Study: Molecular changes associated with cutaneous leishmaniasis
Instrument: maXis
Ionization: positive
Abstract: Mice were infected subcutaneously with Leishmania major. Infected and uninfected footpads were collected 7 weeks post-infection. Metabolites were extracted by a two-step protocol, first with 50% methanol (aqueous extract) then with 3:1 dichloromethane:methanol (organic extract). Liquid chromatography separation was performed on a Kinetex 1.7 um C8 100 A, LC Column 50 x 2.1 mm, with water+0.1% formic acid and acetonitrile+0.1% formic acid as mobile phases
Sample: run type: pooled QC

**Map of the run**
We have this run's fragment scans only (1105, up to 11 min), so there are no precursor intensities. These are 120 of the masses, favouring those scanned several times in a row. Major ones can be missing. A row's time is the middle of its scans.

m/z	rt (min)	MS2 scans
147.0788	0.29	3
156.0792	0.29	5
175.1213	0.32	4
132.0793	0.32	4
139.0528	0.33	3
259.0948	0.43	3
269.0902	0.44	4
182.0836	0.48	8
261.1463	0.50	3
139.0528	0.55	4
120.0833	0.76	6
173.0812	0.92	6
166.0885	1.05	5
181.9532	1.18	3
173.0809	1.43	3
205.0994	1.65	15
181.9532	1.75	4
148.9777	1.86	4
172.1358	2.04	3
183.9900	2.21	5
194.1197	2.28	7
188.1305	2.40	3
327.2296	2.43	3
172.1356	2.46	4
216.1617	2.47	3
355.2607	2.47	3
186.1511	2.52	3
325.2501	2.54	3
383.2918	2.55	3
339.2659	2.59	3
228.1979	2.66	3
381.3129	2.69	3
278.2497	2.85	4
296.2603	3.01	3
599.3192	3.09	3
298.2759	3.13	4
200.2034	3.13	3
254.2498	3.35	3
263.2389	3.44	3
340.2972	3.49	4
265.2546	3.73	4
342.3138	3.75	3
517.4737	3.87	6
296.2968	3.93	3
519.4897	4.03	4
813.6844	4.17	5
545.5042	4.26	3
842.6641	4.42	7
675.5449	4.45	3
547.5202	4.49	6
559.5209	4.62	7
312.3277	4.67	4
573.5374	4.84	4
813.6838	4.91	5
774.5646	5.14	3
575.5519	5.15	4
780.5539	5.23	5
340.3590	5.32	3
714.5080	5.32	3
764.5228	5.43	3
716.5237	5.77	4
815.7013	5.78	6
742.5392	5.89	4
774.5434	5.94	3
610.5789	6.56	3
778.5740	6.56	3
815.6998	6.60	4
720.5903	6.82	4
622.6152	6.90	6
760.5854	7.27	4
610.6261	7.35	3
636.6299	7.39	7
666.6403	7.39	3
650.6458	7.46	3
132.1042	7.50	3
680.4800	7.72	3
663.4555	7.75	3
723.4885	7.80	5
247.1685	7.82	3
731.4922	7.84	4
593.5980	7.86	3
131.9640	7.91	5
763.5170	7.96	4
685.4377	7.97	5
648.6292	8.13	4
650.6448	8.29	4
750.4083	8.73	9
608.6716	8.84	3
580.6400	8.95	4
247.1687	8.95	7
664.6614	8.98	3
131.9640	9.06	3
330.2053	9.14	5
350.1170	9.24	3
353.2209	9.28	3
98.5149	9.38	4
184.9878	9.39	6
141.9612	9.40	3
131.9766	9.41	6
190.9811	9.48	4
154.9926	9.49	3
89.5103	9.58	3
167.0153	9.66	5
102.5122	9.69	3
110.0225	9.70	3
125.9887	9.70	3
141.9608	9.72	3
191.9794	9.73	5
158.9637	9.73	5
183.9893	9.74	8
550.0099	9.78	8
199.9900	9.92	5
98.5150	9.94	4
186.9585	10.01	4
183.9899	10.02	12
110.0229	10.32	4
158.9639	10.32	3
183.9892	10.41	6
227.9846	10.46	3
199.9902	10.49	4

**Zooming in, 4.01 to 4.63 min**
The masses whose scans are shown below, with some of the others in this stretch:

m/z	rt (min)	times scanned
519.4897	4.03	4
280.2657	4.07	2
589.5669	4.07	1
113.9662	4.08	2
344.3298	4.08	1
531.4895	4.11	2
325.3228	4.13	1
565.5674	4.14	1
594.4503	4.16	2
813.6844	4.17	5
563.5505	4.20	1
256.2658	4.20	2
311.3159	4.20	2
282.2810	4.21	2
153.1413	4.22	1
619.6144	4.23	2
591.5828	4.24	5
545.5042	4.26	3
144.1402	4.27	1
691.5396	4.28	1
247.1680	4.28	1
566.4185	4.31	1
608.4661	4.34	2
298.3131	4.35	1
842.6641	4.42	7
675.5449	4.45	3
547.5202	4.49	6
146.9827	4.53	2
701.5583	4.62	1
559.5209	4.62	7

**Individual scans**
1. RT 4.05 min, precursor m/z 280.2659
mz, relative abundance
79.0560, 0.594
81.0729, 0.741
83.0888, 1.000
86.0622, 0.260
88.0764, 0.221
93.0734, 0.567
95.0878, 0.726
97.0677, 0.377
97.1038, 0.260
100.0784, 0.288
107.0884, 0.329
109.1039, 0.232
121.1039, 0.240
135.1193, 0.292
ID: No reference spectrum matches. No confident formula. Low-mass fragments fit 88.0764 C4H10NO+.

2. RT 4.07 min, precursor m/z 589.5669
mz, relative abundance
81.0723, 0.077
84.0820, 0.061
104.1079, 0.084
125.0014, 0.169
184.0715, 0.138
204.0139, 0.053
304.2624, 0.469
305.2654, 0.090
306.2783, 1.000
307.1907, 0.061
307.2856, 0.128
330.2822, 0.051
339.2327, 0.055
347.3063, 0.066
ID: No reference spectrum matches. Tentative formulas, best first: C38H73N2O2+, score 0.31. Low-mass fragments fit 104.1079 C5H14NO+, 84.0820 C5H10N+.

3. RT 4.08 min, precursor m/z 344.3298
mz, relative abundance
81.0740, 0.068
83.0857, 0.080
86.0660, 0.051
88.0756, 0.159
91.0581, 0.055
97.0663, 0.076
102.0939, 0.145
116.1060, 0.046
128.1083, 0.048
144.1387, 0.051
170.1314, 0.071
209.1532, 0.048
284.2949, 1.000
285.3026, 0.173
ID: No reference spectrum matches. No confident formula. Low-mass fragments fit 88.0756 C4H10NO+, 83.0857 C6H11+.

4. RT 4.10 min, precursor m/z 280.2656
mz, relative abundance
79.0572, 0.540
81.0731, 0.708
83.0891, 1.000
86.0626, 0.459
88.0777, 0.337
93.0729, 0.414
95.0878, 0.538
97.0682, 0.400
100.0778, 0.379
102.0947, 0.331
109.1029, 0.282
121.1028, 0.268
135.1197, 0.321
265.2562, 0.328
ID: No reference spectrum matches. No confident formula.

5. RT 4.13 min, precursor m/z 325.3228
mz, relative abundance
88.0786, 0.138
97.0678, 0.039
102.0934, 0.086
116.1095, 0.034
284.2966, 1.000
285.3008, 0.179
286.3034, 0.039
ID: Ion formula probably C20H41N2O+. The call may need more than this one scan.

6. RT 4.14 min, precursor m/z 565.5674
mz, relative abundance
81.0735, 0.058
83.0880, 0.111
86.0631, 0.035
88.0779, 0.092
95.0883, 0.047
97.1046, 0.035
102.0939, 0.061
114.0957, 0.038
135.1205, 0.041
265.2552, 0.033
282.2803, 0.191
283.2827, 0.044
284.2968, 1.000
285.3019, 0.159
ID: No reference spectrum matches. Tentative formulas, best first: C36H73N2O2+, score 0.40.

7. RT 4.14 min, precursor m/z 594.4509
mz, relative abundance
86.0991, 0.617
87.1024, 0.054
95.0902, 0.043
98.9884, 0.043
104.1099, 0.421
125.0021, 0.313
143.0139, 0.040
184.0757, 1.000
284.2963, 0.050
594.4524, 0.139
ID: Assigned product ions: 284.2963 C18H38NO+, 184.0757 C12H10NO+. C31H65NO7P+; most likely C31H64NO7P as [M+H]+. No structure assigned. Likely class: Glycerophospholipids.

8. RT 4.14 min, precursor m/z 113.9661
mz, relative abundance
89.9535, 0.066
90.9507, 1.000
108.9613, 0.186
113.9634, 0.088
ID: Reads as inorganic or metal-containing ion.

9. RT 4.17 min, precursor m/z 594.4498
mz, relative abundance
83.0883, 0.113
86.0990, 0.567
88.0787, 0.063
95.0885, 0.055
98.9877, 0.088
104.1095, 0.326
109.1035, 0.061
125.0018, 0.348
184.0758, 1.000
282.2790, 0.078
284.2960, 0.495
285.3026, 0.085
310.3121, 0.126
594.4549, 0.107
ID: Assigned ions: 310.3121 C20H40NO+, 284.2960 C18H38NO+, 282.2790 C18H36NO+, 184.0758 C12H10NO+. Likely the lipid LPC 23:0 or its isomer PC O-23:0 (C31H64NO7P, [M+H]+).

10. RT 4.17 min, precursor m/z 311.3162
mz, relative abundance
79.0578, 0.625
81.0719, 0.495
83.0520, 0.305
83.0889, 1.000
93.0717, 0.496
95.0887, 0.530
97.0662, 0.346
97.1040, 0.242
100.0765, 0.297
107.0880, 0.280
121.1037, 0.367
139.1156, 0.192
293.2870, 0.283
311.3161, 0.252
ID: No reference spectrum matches. No confident formula. Low-mass fragments fit 97.0662 C6H9O+.

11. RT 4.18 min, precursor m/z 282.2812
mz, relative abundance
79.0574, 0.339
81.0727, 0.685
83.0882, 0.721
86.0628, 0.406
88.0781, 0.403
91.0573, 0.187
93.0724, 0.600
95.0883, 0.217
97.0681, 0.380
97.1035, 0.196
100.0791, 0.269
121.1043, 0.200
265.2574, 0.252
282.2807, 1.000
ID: Ion formula probably C18H36NO+. A better scan would help confirm this. Some main peaks are unassigned, so the spectrum may be mixed.

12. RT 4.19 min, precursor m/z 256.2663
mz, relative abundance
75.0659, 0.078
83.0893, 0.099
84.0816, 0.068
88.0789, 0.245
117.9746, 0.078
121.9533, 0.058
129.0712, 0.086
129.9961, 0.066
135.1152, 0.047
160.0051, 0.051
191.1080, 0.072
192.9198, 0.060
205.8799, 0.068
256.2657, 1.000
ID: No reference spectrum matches. No confident formula. Low-mass fragments fit 84.0816 C5H10N+. Often a marker: 84.0816 (lysine or pipecolate immonium); isomers are possible.

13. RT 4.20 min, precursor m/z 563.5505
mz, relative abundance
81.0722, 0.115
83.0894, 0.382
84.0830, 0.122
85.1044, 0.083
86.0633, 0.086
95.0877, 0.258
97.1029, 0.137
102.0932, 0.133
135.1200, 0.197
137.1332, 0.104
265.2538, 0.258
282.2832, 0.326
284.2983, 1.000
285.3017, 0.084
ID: Ion formula probably C36H71N2O2+. This ion alone may not settle the call. Some main peaks are unassigned, so the spectrum may be mixed.

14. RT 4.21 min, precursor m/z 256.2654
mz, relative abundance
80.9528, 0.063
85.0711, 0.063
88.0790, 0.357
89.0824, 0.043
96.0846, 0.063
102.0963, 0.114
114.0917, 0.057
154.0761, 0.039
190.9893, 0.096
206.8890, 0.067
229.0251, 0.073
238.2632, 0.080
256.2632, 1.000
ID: Ion formula probably C16H34NO+. A better scan would help confirm this.

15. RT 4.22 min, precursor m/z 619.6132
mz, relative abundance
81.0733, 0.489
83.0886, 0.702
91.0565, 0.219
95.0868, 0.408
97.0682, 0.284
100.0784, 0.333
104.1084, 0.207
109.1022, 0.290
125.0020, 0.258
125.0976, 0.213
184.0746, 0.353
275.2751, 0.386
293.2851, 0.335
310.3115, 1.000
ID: The ion at 310.3115 would be the monomer if this is a proton-bound dimer. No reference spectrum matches. No confident formula. Low-mass fragments fit 125.0976 C8H13O+, 109.1022 C8H13+, 104.1084 C5H14NO+, 95.0868 C7H11+. Often a marker: 104.1084 (choline); isomers are possible.

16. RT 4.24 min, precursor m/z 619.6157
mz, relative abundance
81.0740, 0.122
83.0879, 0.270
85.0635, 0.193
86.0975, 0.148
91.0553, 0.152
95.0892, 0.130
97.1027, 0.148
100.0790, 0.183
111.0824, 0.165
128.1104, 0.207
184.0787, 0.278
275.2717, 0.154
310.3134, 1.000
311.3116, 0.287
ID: Ion formula probably C40H79N2O2+. A better scan would help confirm this. Some main peaks are unassigned, so the spectrum may be mixed.

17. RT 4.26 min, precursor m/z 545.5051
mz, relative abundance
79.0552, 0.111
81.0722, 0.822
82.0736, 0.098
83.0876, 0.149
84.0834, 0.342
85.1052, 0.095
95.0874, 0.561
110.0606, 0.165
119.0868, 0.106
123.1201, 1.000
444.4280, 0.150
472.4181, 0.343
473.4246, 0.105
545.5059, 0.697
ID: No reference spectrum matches. No confident formula. Low-mass fragments fit 119.0868 C9H11+, 79.0552 C6H7+.

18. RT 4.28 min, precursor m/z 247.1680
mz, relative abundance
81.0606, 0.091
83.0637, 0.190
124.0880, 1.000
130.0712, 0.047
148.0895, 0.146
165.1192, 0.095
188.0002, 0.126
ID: Ion formula probably C12H19N6+. A better scan would help confirm this.

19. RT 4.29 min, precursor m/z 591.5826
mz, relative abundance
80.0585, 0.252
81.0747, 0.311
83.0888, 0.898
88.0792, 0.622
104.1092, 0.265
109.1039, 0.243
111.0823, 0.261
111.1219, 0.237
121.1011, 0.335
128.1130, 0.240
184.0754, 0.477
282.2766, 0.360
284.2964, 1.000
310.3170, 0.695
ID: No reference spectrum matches. No confident formula. Low-mass fragments fit 121.1011 C9H13+.

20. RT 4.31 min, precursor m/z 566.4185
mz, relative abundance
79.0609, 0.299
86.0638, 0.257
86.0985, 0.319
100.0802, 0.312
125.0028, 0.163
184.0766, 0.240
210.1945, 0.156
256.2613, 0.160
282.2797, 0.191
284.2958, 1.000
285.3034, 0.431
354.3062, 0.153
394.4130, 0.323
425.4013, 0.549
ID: Assigned product ions: 425.4013 C27H53O3+, 284.2958 C18H38NO+, 282.2797 C18H36NO+, 184.0766 C12H10NO+. Ion formula probably C29H61NO7P+.

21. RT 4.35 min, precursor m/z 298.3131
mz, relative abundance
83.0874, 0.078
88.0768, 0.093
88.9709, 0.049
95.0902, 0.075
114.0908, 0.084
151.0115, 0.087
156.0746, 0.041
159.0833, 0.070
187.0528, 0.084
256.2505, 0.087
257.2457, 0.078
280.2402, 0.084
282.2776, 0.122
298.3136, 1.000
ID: Ion formula probably C19H40NO+. A better scan would help confirm this.

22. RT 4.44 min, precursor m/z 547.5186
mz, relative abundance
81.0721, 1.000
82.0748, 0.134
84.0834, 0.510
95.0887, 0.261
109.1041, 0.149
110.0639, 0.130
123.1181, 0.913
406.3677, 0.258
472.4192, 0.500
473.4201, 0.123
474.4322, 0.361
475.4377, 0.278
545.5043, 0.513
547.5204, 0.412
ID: Peaks explained: 474.4322 C31H56NO2+, 406.3677 C26H48NO2+, 123.1181 C9H15+. Ion formula probably C35H67N2O2+.

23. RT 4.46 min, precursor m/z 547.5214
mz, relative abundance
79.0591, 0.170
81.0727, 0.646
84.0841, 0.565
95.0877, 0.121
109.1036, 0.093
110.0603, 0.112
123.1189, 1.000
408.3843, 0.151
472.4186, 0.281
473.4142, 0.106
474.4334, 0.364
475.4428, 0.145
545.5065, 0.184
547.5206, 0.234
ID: Assigned ions: 474.4334 C31H56NO2+, 408.3843 C26H50NO2+, 110.0603 C6H8NO+. Ion formula probably C35H67N2O2+. Some main peaks are unassigned, so the spectrum may be mixed.

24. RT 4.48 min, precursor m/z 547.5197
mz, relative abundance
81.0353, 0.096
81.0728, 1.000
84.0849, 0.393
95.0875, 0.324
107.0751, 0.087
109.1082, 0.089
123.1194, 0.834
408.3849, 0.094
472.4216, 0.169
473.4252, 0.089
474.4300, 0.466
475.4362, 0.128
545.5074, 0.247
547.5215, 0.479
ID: Fragments: 474.4300 C31H56NO2+, 408.3849 C26H50NO2+. Ion formula probably C35H67N2O2+. Some main peaks are unassigned, so the spectrum may be mixed.

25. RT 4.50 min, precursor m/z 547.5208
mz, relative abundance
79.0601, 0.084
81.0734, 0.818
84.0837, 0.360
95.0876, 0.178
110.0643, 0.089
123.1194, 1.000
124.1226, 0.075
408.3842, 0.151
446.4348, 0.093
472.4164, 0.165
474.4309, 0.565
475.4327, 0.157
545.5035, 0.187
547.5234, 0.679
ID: Fragment formulas: 474.4309 C31H56NO2+, 446.4348 C30H56NO+, 408.3842 C26H50NO2+. Ion formula probably C35H67N2O2+. Some main peaks are unassigned, so the spectrum may be mixed.

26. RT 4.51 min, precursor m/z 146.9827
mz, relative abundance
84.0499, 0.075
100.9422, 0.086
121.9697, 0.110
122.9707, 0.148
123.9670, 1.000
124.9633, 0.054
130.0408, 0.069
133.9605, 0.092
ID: Reads as inorganic or metal-containing ion.

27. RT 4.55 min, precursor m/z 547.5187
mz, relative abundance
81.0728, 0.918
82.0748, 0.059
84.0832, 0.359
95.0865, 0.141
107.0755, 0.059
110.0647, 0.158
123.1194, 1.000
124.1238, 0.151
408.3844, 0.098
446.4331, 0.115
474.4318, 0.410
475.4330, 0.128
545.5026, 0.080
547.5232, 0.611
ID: Fragments: 474.4318 C31H56NO2+, 446.4331 C30H56NO+, 408.3844 C26H50NO2+, 95.0865 C7H11+. Ion formula probably C35H67N2O2+. Some main peaks are unassigned, so the spectrum may be mixed.

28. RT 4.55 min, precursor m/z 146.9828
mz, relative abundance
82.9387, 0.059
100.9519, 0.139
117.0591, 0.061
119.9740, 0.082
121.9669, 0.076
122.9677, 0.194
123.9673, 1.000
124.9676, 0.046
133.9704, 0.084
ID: Reads as inorganic or metal-containing ion.

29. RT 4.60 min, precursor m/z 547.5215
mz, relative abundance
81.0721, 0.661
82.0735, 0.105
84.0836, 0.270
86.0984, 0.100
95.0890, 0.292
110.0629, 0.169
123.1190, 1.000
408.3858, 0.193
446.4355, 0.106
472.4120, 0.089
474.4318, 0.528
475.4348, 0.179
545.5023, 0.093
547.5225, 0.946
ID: Assigned product ions: 474.4318 C31H56NO2+, 446.4355 C30H56NO+, 408.3858 C26H50NO2+. Ion formula probably C35H67N2O2+. Some main peaks are unassigned, so the spectrum may be mixed.

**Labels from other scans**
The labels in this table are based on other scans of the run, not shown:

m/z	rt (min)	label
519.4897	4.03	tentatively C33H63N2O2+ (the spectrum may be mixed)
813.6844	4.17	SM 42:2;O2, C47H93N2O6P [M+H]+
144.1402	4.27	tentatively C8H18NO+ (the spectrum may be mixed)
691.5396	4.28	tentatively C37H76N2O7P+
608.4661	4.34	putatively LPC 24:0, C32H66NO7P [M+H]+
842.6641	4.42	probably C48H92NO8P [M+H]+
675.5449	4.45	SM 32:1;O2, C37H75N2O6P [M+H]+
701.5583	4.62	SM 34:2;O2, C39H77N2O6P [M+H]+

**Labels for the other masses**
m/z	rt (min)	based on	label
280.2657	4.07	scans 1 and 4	no label
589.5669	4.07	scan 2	no label
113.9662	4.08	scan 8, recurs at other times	probably an inorganic or metal-containing ion (perhaps background, or a peak's tail)
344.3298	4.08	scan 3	no label
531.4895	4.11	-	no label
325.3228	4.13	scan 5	tentatively C20H41N2O+
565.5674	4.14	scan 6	no label
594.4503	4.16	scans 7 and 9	likely LPC 23:0 or its isomer PC O-23:0, C31H64NO7P [M+H]+
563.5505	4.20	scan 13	tentatively C36H71N2O2+ (the spectrum may be mixed)
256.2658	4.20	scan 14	tentatively C16H34NO+
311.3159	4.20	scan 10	no label
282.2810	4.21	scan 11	tentatively C18H36NO+ (the spectrum may be mixed)
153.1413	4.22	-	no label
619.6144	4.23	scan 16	tentatively C40H79N2O2+ (the spectrum may be mixed)
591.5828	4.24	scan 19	no label
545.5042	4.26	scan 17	no label
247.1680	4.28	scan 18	tentatively C12H19N6+
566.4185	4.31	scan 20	tentatively C29H61NO7P+
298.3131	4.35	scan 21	tentatively C19H40NO+
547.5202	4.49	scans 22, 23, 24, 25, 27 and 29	tentatively C35H67N2O2+
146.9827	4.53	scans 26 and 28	probably an inorganic or metal-containing ion
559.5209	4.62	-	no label